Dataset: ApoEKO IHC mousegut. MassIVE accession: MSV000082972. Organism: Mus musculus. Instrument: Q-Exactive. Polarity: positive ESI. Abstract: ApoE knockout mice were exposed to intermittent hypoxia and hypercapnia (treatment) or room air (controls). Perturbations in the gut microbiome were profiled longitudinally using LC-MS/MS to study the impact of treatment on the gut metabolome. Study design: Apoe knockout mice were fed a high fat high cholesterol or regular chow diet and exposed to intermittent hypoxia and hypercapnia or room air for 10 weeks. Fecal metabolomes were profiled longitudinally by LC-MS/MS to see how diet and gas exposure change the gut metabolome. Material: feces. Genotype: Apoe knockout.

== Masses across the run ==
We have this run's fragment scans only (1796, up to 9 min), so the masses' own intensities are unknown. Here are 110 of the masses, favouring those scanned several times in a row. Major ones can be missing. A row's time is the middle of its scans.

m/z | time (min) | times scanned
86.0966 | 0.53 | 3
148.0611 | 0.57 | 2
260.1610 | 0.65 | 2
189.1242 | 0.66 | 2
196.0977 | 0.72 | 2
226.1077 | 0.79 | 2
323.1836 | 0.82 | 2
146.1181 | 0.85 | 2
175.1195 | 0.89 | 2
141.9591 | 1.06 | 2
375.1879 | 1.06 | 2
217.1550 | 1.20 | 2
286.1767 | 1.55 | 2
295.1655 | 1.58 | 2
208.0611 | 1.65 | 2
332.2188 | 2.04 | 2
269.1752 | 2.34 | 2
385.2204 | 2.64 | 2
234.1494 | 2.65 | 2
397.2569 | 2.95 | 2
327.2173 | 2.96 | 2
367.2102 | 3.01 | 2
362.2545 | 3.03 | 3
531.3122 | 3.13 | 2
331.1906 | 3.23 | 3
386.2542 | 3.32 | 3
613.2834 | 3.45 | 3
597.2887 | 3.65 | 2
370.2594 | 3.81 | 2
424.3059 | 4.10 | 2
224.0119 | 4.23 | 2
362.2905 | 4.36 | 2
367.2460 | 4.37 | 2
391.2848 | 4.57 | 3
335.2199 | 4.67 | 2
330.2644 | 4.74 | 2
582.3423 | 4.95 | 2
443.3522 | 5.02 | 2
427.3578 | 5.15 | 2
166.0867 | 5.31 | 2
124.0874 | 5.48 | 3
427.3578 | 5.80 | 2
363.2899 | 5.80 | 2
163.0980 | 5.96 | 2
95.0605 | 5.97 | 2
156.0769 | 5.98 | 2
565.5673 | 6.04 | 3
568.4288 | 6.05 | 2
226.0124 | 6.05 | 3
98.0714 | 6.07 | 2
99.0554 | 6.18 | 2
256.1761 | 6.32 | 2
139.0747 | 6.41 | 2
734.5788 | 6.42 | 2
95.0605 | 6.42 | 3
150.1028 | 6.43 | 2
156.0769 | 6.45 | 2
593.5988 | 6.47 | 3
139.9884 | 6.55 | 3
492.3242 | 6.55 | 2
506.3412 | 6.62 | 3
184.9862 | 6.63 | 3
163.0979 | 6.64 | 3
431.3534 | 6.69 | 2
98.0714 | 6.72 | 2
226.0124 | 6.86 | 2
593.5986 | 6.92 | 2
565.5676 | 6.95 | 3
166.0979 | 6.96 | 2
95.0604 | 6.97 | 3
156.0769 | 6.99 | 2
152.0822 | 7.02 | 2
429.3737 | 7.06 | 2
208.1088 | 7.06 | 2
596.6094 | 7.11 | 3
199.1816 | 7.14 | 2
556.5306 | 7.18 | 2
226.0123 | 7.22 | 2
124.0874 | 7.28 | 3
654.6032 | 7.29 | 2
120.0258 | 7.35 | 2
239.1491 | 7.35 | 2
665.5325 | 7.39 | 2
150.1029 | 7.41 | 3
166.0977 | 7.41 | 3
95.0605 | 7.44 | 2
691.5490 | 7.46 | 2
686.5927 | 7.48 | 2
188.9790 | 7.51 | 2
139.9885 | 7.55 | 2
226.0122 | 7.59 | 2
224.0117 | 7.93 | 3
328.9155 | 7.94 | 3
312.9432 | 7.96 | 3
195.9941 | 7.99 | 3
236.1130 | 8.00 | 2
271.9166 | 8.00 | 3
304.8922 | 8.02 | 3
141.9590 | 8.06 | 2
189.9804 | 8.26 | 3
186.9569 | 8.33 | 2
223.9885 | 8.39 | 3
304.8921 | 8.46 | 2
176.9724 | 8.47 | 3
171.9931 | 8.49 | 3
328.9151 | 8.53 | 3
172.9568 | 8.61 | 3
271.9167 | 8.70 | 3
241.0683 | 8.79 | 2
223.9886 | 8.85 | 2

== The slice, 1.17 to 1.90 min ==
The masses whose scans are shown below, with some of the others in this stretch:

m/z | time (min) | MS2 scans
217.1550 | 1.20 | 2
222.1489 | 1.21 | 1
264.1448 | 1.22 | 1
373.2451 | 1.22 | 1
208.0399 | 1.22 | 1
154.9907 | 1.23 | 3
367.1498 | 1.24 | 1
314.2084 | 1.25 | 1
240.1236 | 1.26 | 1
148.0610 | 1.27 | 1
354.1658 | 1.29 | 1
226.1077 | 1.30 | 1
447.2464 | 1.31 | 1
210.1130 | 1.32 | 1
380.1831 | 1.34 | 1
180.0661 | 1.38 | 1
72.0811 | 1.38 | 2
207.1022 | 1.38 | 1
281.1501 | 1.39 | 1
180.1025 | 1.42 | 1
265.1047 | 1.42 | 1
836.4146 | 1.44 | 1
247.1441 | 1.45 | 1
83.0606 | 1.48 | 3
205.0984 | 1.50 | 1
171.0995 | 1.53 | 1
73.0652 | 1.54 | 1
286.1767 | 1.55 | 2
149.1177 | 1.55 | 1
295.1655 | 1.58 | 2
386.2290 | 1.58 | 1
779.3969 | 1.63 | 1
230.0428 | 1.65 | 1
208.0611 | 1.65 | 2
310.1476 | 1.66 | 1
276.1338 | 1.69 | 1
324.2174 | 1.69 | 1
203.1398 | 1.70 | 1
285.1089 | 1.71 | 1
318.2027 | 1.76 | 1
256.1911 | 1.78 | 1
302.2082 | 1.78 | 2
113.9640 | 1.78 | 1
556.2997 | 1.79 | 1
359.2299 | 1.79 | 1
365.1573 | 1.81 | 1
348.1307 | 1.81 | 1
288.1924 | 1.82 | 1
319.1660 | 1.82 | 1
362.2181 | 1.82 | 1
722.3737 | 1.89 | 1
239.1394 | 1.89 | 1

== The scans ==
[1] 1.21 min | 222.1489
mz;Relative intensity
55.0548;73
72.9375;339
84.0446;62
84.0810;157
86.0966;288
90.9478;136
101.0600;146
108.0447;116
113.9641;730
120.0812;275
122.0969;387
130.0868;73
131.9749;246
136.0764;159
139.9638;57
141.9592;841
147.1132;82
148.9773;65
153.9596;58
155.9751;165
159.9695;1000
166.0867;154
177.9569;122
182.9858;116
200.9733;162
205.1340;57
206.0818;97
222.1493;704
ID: Best ion formula, uncertain: C13H20NO2+. The call may need more than this one scan. Much of the strong signal is not assigned to this ion.

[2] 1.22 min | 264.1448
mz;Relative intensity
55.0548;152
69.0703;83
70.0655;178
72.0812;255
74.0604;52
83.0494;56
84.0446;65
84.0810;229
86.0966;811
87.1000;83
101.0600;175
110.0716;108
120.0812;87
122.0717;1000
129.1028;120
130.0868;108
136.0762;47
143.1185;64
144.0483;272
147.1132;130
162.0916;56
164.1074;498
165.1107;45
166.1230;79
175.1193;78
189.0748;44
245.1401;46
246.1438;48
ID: Best ion formula, uncertain: C11H22NO6+. The call may need more than this one scan. (p = 0.56).
Peaks:
- 55.0548 C4H7+
- 69.0703 C5H9+
- 70.0655 C4H8N+
- 72.0812 C4H10N+
- 74.0604 C3H8NO+
- 83.0494 C5H7O+
- 84.0446 C4H6NO+
- 84.0810 C5H10N+
- 86.0966 C5H12N+
- 101.0600 C5H9O2+
- 120.0812 C8H10N+
- 130.0868 C6H12NO2+
- 136.0762 C8H10NO+
- 162.0916 C10H12NO+
- 164.1074 C10H14NO+
- 166.1230 C10H16NO+

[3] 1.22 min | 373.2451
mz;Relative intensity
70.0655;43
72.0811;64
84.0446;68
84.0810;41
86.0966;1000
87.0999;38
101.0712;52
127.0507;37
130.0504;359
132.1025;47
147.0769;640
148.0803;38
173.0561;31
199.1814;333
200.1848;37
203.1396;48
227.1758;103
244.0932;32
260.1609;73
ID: Tentatively Ile-Ile-Gln, CCC(C)C(N)C(=O)NC(C(=O)NC(CCC(N)=O)C(=O)O)C(C)CC or a related isomer (C17H32N4O5, [M+H]+). (p = 0.52). Class: Polypeptides.
Peaks:
- 70.0655 C4H8N+
- 72.0811 C4H10N+
- 84.0446 C4H6NO+
- 84.0810 C5H10N+
- 86.0966 C5H12N+
- 101.0712 C4H9N2O+
- 130.0504 C5H8NO3+
- 132.1025 C6H14NO2+
- 147.0769 C5H11N2O3+
- 199.1814 C11H23N2O+
- 203.1396 C9H19N2O3+
- 227.1758 C12H23N2O2+
- 260.1609 C11H22N3O4+
Candidates for C17H32N4O5 [M+H]+, with the chance of each:
- Ile-Ile-Gln, CCC(C)C(N)C(=O)NC(C(=O)NC(CCC(N)=O)C(=O)O)C(C)CC (12%)
- Ile-Leu-Gln, CCC(C)C(N)C(=O)NC(CC(C)C)C(=O)NC(CCC(N)=O)C(=O)O (4%)
- Leu-Leu-Gln, CC(C)CC(N)C(=O)NC(CC(C)C)C(=O)NC(CCC(N)=O)C(=O)O (3%)
- none of these (81%)

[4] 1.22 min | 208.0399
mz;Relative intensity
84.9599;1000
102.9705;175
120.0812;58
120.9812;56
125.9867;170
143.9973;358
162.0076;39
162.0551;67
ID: Reads as calcium adduct ion (CaC7H10N3O2+). (p = 0.80)

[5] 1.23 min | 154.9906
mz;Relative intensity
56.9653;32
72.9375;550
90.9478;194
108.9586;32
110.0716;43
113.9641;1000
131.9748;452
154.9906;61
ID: Likely inorganic or metal-containing ion. (p = 0.80)

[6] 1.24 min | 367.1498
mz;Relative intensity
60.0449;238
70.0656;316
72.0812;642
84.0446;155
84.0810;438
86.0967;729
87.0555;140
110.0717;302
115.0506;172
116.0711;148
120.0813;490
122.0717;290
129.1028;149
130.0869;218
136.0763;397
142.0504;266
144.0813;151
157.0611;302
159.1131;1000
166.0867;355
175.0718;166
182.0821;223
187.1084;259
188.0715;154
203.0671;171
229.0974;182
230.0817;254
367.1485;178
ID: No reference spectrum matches. Formula candidates: C17H23N2O7+, score 0.20. Low-mass fragments fit 159.1131 C7H15N2O2+, 157.0611 C6H9N2O3+, 144.0813 C10H10N+, 142.0504 C6H8NO3+, 136.0763 C8H10NO+, 130.0869 C6H12NO2+, 129.1028 C6H13N2O+, 122.0717 C6H8N3+, 120.0813 C8H10N+, 116.0711 C5H10NO2+, 115.0506 C4H7N2O2+, 110.0717 C5H8N3+, 87.0555 C3H7N2O+, 86.0967 C5H12N+, 84.0810 C5H10N+, 84.0446 C4H6NO+, 72.0812 C4H10N+, 70.0656 C4H8N+, 60.0449 C2H6NO+. Possible markers: 136.0763 (tyrosine immonium), 120.0813 (phenylalanine immonium), 110.0717 (histidine immonium).

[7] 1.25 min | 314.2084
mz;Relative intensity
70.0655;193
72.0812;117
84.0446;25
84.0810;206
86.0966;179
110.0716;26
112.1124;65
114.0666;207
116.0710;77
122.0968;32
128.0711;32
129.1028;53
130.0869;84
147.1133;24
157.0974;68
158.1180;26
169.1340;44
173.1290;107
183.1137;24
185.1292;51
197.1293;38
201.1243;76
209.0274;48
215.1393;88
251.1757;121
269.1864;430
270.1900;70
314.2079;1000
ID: C15H28N3O4+; most likely C15H27N3O4 as [M+H]+. No structure assigned. A better scan would help confirm this. (p = 0.75).
Peaks:
- 70.0655 C4H8N+
- 72.0812 C4H10N+
- 84.0446 C4H6NO+
- 84.0810 C5H10N+
- 86.0966 C5H12N+
- 110.0716 C5H8N3+
- 112.1124 C7H14N+
- 114.0666 C4H8N3O+
- 116.0710 C5H10NO2+
- 122.0968 C8H12N+
- 128.0711 C6H10NO2+
- 129.1028 C6H13N2O+
- 130.0869 C6H12NO2+
- 147.1133 C6H15N2O2+
- 157.0974 C7H13N2O2+
- 158.1180 C8H16NO2+
- 169.1340 C9H17N2O+
- 173.1290 C8H17N2O2+
- 183.1137 C9H15N2O2+
- 185.1292 C9H17N2O2+
- 197.1293 C10H17N2O2+
- 201.1243 C9H17N2O3+
- 215.1393 C10H19N2O3+ (C5H9NO lost)
- 251.1757 C14H23N2O2+ (CH5NO2 lost)
- 269.1864 C14H25N2O3+ (CH3NO lost)
- 314.2079 C15H28N3O4+ (precursor)
Candidates for C15H27N3O4 [M+H]+, with the chance of each:
- Pro-Val-Val, CC(C)C(NC(=O)C(NC(=O)C1CCCN1)C(C)C)C(=O)O (43%)
- none of these (57%)

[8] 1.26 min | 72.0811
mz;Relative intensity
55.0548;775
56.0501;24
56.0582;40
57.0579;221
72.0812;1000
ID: Best ion formula, uncertain: C4H10N+. (p = 0.87).
Peaks:
- 55.0548 C4H7+ (NH3 lost)
- 72.0812 C4H10N+ (precursor)

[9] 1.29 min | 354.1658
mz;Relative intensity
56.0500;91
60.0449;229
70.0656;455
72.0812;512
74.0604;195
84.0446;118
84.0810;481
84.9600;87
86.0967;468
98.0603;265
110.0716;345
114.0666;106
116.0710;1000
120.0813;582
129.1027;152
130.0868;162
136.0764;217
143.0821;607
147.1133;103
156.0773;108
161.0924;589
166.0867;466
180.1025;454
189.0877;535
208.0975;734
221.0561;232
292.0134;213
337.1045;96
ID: Likely Ser-Thr-Phe, CC(O)C(NC(=O)C(N)CO)C(=O)NC(Cc1ccccc1)C(=O)O or a close isomer (C16H23N3O6, [M+H]+). (p = 0.71). Class: Polypeptides.
Peaks:
- 56.0500 C3H6N+
- 60.0449 C2H6NO+
- 70.0656 C4H8N+
- 72.0812 C4H10N+
- 74.0604 C3H8NO+
- 84.0446 C4H6NO+
- 84.0810 C5H10N+
- 86.0967 C5H12N+
- 98.0603 C5H8NO+
- 110.0716 C5H8N3+
- 114.0666 C4H8N3O+
- 116.0710 C5H10NO2+
- 120.0813 C8H10N+
- 129.1027 C6H13N2O+
- 130.0868 C6H12NO2+
- 136.0764 C8H10NO+
- 143.0821 C6H11N2O2+
- 147.1133 C6H15N2O2+
- 156.0773 C6H10N3O2+
- 161.0924 C6H13N2O3+
- 166.0867 C9H12NO2+
- 180.1025 C10H14NO2+
- 189.0877 C7H13N2O4+
- 208.0975 C11H14NO3+
- 221.0561 C10H9N2O4+

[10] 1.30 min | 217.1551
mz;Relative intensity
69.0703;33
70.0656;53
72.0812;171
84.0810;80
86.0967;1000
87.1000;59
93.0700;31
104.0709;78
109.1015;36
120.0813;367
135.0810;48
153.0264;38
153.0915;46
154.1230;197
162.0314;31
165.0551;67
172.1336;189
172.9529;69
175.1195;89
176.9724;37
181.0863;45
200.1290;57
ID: C10H21N2O3+; most likely C10H20N2O3 as [M+H]+. No structure assigned. (p = 0.93). Class: Carboxylic acids and derivatives.
Peaks:
- 70.0656 C4H8N+
- 72.0812 C4H10N+
- 84.0810 C5H10N+
- 86.0967 C5H12N+
- 104.0709 C4H10NO2+
- 120.0813 C8H10N+
- 135.0810 C9H11O+
- 153.0915 C9H13O2+
- 154.1230 C9H16NO+ (CH5NO2 lost)
- 172.1336 C9H18NO2+ (CH3NO lost)
- 200.1290 C10H18NO3+ (NH3 lost)

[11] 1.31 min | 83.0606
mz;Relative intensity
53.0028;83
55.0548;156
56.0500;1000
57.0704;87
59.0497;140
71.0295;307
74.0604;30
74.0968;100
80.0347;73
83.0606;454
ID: C4H7N2+; most likely C4H6N2 as [M+H]+. No structure assigned. (p = 0.97).
Peaks:
- 56.0500 C3H6N+ (HCN lost)
- 83.0606 C4H7N2+ (precursor)
Candidates for C4H6N2 [M+H]+, with the chance of each:
- Fomepizole, Cc1cn[nH]c1 (32%)
- 4-methylimidazole, Cc1cnc[nH]1 (6%)
- none of these (62%)

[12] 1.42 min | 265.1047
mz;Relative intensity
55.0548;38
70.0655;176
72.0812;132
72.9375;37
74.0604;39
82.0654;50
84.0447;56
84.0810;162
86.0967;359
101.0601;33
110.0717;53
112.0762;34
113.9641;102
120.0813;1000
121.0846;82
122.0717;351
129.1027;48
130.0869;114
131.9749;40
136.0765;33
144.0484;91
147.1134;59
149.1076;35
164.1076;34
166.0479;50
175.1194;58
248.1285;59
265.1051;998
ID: Best ion formula, uncertain: C9H17N2O7+. The call may need more than this one scan. (p = 0.56).
Peaks:
- 70.0655 C4H8N+
- 72.0812 C4H10N+
- 82.0654 C5H8N+
- 84.0447 C4H6NO+
- 84.0810 C5H10N+
- 86.0967 C5H12N+
- 120.0813 C8H10N+
- 129.1027 C6H13N2O+
- 130.0869 C6H12NO2+
- 147.1134 C6H15N2O2+
- 265.1051 C9H17N2O7+ (precursor)

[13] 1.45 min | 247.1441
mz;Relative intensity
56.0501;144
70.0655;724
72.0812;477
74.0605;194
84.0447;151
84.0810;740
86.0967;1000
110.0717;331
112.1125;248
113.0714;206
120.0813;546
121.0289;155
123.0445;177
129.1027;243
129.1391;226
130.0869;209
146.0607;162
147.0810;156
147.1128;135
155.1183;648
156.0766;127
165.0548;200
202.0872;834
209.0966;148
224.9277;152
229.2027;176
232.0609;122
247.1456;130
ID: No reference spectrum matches. Formula candidates: C14H19N2O2+, score 0.42. Losses from the precursor: C2H7N to 202.0872. Low-mass fragments fit 155.1183 C8H15N2O+, 130.0869 C6H12NO2+, 129.1391 C7H17N2+, 129.1027 C6H13N2O+, 123.0445 C7H7O2+, 120.0813 C8H10N+, 113.0714 C5H9N2O+, 112.1125 C7H14N+, 110.0717 C5H8N3+, 86.0967 C5H12N+, 84.0810 C5H10N+, 84.0447 C4H6NO+, 74.0605 C3H8NO+, 72.0812 C4H10N+, 70.0655 C4H8N+, 56.0501 C3H6N+. Possible markers: 120.0813 (phenylalanine immonium), 110.0717 (histidine immonium), 86.0967 (leucine or isoleucine immonium).

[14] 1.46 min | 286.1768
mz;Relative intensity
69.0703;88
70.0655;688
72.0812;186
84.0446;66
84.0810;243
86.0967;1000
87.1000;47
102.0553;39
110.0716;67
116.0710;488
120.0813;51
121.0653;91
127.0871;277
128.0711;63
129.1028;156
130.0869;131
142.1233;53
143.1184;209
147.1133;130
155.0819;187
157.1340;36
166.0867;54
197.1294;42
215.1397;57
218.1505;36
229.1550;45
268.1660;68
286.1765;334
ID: C13H24N3O4+; most likely C13H23N3O4 as [M+H]+. No structure assigned. (p = 0.92).
Peaks:
- 69.0703 C5H9+
- 70.0655 C4H8N+
- 72.0812 C4H10N+
- 84.0446 C4H6NO+
- 84.0810 C5H10N+
- 86.0967 C5H12N+
- 110.0716 C5H8N3+
- 116.0710 C5H10NO2+
- 120.0813 C8H10N+
- 121.0653 C8H9O+
- 127.0871 C6H11N2O+
- 128.0711 C6H10NO2+
- 129.1028 C6H13N2O+
- 130.0869 C6H12NO2+
- 142.1233 C8H16NO+
- 143.1184 C7H15N2O+
- 147.1133 C6H15N2O2+
- 155.0819 C7H11N2O2+
- 166.0867 C9H12NO2+
- 197.1294 C10H17N2O2+ (C3H7NO2 lost)
- 215.1397 C10H19N2O3+ (C3H5NO lost)
- 229.1550 C11H21N2O3+ (C2H3NO lost)
- 268.1660 C13H22N3O3+ (H2O lost)
- 286.1765 C13H24N3O4+ (precursor)
Candidates for C13H23N3O4 [M+H]+, with the chance of each:
- Gly-Pro-Ile, CCC(C)C(NC(=O)C1CCCN1C(=O)CN)C(=O)O (15%)
- Gly-Pro-Leu, CC(C)CC(NC(=O)C1CCCN1C(=O)CN)C(=O)O (10%)
- none of these (75%)

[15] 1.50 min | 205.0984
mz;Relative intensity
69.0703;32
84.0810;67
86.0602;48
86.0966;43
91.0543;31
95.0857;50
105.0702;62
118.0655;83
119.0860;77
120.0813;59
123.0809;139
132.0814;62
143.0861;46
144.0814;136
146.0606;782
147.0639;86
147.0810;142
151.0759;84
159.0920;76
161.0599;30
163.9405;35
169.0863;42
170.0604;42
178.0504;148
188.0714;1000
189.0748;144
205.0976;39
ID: [M+H]+ of C11H12N2O2. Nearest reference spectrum Tryptophan, [nH]1cc(CC(N)C(=O)O)c2ccccc12; the fit is partial, so an isomer is as likely. Ambiguous: O=C(O)CNCc1c[nH]c2ccccc12 fits too. Compound class: Organoheterocyclic compounds > Indoles and derivatives.
Peaks:
- 118.0655 C8H8N+ (C3H5NO2 lost)
- 132.0814 C9H10N+ (C2H3NO2 lost)
- 144.0814 C10H10N+ (CH3NO2 lost)
- 146.0606 C9H8NO+ (C2H5NO lost)
- 159.0920 C10H11N2+ (CH2O2 lost)
- 170.0604 C11H8NO+ (H2O + NH3 lost)
- 188.0714 C11H10NO2+ (NH3 lost)
- 205.0976 C11H13N2O2+ (precursor)

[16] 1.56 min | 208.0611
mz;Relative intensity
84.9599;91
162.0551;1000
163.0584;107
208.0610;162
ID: C10H10NO4+; most likely C10H9NO4 as [M+H]+. No structure assigned. (p = 0.92).
Peaks:
- 162.0551 C9H8NO2+ (CH2O2 lost)
- 208.0610 C10H10NO4+ (precursor)

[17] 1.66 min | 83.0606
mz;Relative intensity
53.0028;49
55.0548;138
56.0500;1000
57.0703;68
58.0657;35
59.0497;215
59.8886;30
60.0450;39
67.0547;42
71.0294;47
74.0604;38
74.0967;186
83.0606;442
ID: C4H7N2+; most likely C4H6N2 as [M+H]+. No structure assigned. (p = 0.95).
Peaks:
- 56.0500 C3H6N+ (HCN lost)
- 83.0606 C4H7N2+ (precursor)
Candidates for C4H6N2 [M+H]+, with the chance of each:
- Fomepizole, Cc1cn[nH]c1 (31%)
- 4-methylimidazole, Cc1cnc[nH]1 (6%)
- none of these (63%)

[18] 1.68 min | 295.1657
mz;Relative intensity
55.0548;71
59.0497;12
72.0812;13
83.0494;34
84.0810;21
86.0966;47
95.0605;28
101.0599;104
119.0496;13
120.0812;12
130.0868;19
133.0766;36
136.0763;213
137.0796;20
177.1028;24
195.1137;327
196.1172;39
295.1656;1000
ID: Composition C15H23N2O4+; not identified further. (p = 1.00).
Peaks:
- 55.0548 C4H7+
- 83.0494 C5H7O+
- 84.0810 C5H10N+
- 86.0966 C5H12N+
- 95.0605 C5H7N2+
- 101.0599 C5H9O2+
- 130.0868 C6H12NO2+
- 133.0766 C8H9N2+
- 136.0763 C8H10NO+
- 177.1028 C10H13N2O+
- 195.1137 C10H15N2O2+
- 295.1656 C15H23N2O4+ (precursor)

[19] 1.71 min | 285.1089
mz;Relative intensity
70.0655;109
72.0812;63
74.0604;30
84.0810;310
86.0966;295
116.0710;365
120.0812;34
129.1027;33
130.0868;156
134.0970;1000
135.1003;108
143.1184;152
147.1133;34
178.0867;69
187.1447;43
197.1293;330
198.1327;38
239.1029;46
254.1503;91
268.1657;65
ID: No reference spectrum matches. Formula candidates: C12H17N2O6+, score 0.89. If right, neutral C12H16N2O6, [M+H]+. If C12H17N2O6+: fragments: 239.1029 C11H15N2O4+, 197.1293 C10H17N2O2+, 178.0867 C10H12NO2+, 134.0970 C9H12N+, 130.0868 C6H12NO2+, 116.0710 C5H10NO2+, 86.0966 C5H12N+, 84.0810 C5H10N+, 72.0812 C4H10N+, 70.0655 C4H8N+.

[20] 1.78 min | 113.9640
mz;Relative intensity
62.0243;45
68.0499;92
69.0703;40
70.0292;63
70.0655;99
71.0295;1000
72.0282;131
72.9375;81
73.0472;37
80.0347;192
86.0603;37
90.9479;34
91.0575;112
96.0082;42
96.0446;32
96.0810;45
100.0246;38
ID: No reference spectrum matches. No formula scored well.

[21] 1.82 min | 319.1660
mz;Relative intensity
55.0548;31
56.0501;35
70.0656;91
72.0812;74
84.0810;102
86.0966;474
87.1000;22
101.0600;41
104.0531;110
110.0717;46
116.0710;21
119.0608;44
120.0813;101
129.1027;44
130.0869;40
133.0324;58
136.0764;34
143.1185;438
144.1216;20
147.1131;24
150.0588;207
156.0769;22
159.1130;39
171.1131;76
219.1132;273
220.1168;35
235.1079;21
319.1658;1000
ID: Best ion formula, uncertain: C17H23N2O4+. The call may need more than this one scan. (p = 0.72).
Peaks:
- 55.0548 C4H7+
- 56.0501 C3H6N+
- 70.0656 C4H8N+
- 72.0812 C4H10N+
- 84.0810 C5H10N+
- 86.0966 C5H12N+
- 101.0600 C5H9O2+
- 116.0710 C5H10NO2+
- 119.0608 C7H7N2+
- 120.0813 C8H10N+
- 129.1027 C6H13N2O+
- 130.0869 C6H12NO2+
- 136.0764 C8H10NO+
- 143.1185 C7H15N2O+
- 147.1131 C6H15N2O2+
- 159.1130 C7H15N2O2+
- 171.1131 C8H15N2O2+
- 219.1132 C12H15N2O2+
- 235.1079 C12H15N2O3+ (C5H8O lost)
- 319.1658 C17H23N2O4+ (precursor)

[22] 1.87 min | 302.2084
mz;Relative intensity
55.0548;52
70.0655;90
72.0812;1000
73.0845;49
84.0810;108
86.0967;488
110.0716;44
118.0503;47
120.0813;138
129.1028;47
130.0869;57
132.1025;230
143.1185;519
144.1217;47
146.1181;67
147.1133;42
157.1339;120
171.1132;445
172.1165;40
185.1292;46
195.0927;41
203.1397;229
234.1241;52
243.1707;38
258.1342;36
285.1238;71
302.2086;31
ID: C14H28N3O4+; most likely C14H27N3O4 as [M+H]+. No structure assigned. (p = 0.96).
Peaks:
- 55.0548 C4H7+
- 70.0655 C4H8N+
- 72.0812 C4H10N+
- 84.0810 C5H10N+
- 86.0967 C5H12N+
- 110.0716 C5H8N3+
- 118.0503 C4H8NO3+
- 120.0813 C8H10N+
- 129.1028 C6H13N2O+
- 130.0869 C6H12NO2+
- 132.1025 C6H14NO2+
- 143.1185 C7H15N2O+
- 146.1181 C7H16NO2+
- 147.1133 C6H15N2O2+
- 157.1339 C8H17N2O+
- 171.1132 C8H15N2O2+
- 185.1292 C9H17N2O2+
- 203.1397 C9H19N2O3+ (C5H9NO lost)
- 302.2086 C14H28N3O4+ (precursor)
Candidates for C14H27N3O4 [M+H]+, with the chance of each:
- Ala-Val-Ile, CCC(C)C(NC(=O)C(NC(=O)C(C)N)C(C)C)C(=O)O (17%)
- Ala-Val-Leu, CC(C)CC(NC(=O)C(NC(=O)C(C)N)C(C)C)C(=O)O (12%)
- none of these (71%)

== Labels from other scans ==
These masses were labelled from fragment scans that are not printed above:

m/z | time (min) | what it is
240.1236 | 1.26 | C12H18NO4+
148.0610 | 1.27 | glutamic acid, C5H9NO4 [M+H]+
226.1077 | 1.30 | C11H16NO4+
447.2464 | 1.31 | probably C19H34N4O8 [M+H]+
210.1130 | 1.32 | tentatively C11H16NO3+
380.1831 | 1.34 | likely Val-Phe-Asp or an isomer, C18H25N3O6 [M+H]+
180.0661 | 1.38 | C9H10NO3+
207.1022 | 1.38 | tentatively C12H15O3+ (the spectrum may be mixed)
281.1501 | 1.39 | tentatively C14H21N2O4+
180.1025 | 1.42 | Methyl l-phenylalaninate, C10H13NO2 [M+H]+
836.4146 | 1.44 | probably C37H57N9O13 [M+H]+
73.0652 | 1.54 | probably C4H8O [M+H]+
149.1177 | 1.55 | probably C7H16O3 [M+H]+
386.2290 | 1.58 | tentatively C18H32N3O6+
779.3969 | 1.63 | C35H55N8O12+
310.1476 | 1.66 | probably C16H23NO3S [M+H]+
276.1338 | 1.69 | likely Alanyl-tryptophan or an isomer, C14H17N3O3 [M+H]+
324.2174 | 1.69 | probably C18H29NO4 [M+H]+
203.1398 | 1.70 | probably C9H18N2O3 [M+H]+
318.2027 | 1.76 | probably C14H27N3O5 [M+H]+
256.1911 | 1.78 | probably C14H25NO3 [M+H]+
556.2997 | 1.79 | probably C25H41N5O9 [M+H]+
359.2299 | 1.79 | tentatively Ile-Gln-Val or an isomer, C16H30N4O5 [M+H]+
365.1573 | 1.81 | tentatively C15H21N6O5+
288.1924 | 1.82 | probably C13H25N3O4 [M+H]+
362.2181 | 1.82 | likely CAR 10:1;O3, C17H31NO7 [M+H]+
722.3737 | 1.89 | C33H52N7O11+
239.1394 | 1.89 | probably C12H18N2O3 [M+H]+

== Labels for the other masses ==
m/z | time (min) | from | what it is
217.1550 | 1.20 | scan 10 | probably C10H20N2O3 [M+H]+
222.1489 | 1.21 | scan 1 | tentatively C13H20NO2+ (the spectrum may be mixed)
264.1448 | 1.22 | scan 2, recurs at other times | tentatively C11H22NO6+ (perhaps background, or a peak's tail)
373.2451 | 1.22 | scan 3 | tentatively Ile-Ile-Gln or an isomer, C17H32N4O5 [M+H]+
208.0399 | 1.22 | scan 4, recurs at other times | probably a calcium adduct ion (perhaps background, or a peak's tail)
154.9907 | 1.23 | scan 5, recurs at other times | probably an inorganic or metal-containing ion (perhaps background, or a peak's tail)
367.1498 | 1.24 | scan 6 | no label
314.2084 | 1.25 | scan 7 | probably C15H27N3O4 [M+H]+
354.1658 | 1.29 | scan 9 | likely Ser-Thr-Phe or an isomer, C16H23N3O6 [M+H]+
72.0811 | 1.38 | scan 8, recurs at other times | tentatively C4H10N+ (perhaps background, or a peak's tail)
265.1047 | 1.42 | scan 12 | tentatively C9H17N2O7+
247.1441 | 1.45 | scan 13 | no label
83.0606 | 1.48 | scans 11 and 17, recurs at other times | probably C4H6N2 [M+H]+ (perhaps background, or a peak's tail)
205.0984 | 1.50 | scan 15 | tentatively Tryptophan or an isomer, C11H12N2O2 [M+H]+
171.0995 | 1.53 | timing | probably [M+Na]+ of the molecule that gives 149.1177 (C7H16O3)
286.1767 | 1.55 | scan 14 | probably C13H23N3O4 [M+H]+
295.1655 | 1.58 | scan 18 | C15H23N2O4+
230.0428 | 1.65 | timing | probably [M+Na]+ of the molecule that gives 208.0611 (C10H9NO4)
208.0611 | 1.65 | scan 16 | probably C10H9NO4 [M+H]+
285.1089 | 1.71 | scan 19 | no label
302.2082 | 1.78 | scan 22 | probably C14H27N3O4 [M+H]+
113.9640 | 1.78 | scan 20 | no label
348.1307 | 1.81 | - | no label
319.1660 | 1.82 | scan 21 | tentatively C17H23N2O4+

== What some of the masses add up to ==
- At 1.55 min, 2 masses probably come from one molecule, C7H16O3: 149.1177 [M+H]+ and 171.0995 [M+Na]+.
- At 1.65 min, 2 masses probably come from one molecule, C10H9NO4: 208.0611 [M+H]+ and 230.0428 [M+Na]+.